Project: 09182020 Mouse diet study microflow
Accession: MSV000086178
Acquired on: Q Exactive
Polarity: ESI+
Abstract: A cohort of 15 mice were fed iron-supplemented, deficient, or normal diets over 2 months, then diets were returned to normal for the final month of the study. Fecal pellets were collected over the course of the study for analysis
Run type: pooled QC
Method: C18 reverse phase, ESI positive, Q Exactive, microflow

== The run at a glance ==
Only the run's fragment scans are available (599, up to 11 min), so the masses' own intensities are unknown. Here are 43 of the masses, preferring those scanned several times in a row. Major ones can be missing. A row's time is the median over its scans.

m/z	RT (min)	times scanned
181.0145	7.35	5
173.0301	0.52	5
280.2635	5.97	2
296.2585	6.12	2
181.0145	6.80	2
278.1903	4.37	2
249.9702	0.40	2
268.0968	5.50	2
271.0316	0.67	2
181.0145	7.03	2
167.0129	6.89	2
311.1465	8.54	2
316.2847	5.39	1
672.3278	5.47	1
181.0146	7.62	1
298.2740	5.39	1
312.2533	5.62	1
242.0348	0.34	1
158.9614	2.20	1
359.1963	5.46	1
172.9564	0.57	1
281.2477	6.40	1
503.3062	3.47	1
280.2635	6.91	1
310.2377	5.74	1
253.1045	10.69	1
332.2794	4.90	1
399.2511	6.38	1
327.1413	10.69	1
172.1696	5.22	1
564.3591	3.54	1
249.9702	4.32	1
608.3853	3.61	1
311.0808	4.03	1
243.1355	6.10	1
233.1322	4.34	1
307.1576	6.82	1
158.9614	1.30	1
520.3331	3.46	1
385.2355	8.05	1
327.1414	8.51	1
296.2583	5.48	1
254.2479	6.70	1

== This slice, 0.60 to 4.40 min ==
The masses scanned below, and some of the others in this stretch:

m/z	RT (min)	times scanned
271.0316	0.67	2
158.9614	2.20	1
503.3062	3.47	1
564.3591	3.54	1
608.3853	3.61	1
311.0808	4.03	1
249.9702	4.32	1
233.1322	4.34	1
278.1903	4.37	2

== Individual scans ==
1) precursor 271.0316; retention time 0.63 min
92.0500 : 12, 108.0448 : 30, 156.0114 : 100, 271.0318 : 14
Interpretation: sulfamethizole, C9H10N4O2S2, [M+H]+, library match (level 2). SMILES Cc1nnc(NS(=O)(=O)c2ccc(N)cc2)s1.
Peak formulas, by exact mass:
  92.0500 C6H6N+ (*c1ccc(N)cc1)
  108.0448 C6H6NO+
  156.0114 C6H6NO2S+ (*S(=O)(=O)c1ccc(N)cc1)
  271.0318 C9H11N4O2S2+ precursor

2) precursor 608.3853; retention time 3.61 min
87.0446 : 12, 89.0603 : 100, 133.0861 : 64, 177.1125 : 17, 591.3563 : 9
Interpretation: Level 3: C26H54O14 | [M+NH4]+ | HO-PEG13-OH or isomer | C(COCCOCCO)OCCOCCOCCOCCOCCOCCOCCOCCOCCOCCO.
Peak formulas, by exact mass:
  87.0446 C4H7O2+
  89.0603 C4H9O2+
  133.0861 C6H13O3+
  177.1125 C8H17O4+

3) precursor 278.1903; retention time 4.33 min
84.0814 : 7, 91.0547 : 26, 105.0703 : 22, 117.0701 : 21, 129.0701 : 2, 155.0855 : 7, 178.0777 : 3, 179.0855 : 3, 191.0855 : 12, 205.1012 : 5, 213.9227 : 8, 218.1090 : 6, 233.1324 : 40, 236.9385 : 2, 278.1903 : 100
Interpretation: Composition C20H24N+; not identified further. Confidence 1.00. Likely class: Dibenzocycloheptenes.
Peak formulas, by exact mass:
  84.0814 C5H10N+
  91.0547 C7H7+
  105.0703 C8H9+
  117.0701 C9H9+
  129.0701 C10H9+
  155.0855 C12H11+
  179.0855 C14H11+
  191.0855 C15H11+
  205.1012 C16H13+
  218.1090 C17H14+•
  233.1324 C18H17+
  278.1903 C20H24N+ precursor

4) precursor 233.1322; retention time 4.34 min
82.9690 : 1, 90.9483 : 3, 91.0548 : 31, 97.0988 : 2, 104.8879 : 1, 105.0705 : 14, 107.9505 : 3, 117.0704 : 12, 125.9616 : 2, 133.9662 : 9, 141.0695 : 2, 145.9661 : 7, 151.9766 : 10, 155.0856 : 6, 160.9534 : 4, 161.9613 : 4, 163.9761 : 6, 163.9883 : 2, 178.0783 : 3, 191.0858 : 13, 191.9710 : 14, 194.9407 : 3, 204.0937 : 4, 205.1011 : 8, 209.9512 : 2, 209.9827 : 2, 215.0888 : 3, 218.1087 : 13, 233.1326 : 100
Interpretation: Composition C18H17+; not identified further. Confidence 1.00.
Peak formulas, by exact mass:
  91.0548 C7H7+
  105.0705 C8H9+
  117.0704 C9H9+
  141.0695 C11H9+
  155.0856 C12H11+
  191.0858 C15H11+
  204.0937 C16H12+•
  205.1011 C16H13+
  233.1326 C18H17+ precursor
Possible structures (probability):
  OCCC=C1c2ccccc2CCc2ccccc21 as [M+H-H2O]+ (0.17)
  C=CC=C1c2ccccc2CCc2ccccc21 as [M+H]+ (0.05)
  1'-methylspiro[1,3-dihydroindene-2,2'-3H-indene]-1'-ol, CC1(O)c2ccccc2CC12Cc1ccccc1C2 as [M+H-H2O]+ (0.05)
  CC(O)C=C1c2ccccc2CCc2ccccc21 as [M+H-H2O]+ (in silico) (0.04)
  not listed (0.69)

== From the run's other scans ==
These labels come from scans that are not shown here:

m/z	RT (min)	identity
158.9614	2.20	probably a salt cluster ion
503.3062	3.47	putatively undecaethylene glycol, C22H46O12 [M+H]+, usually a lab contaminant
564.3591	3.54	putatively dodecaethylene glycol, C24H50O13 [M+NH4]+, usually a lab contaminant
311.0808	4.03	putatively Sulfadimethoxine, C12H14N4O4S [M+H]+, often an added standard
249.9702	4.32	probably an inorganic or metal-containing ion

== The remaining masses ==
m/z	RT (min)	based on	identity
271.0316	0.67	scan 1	putatively sulfamethizole, C9H10N4O2S2 [M+H]+, often an added standard
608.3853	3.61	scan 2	tentatively HO-PEG13-OH or an isomer, C26H54O14 [M+NH4]+, usually a lab contaminant
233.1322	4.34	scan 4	C18H17+
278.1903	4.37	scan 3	C20H24N+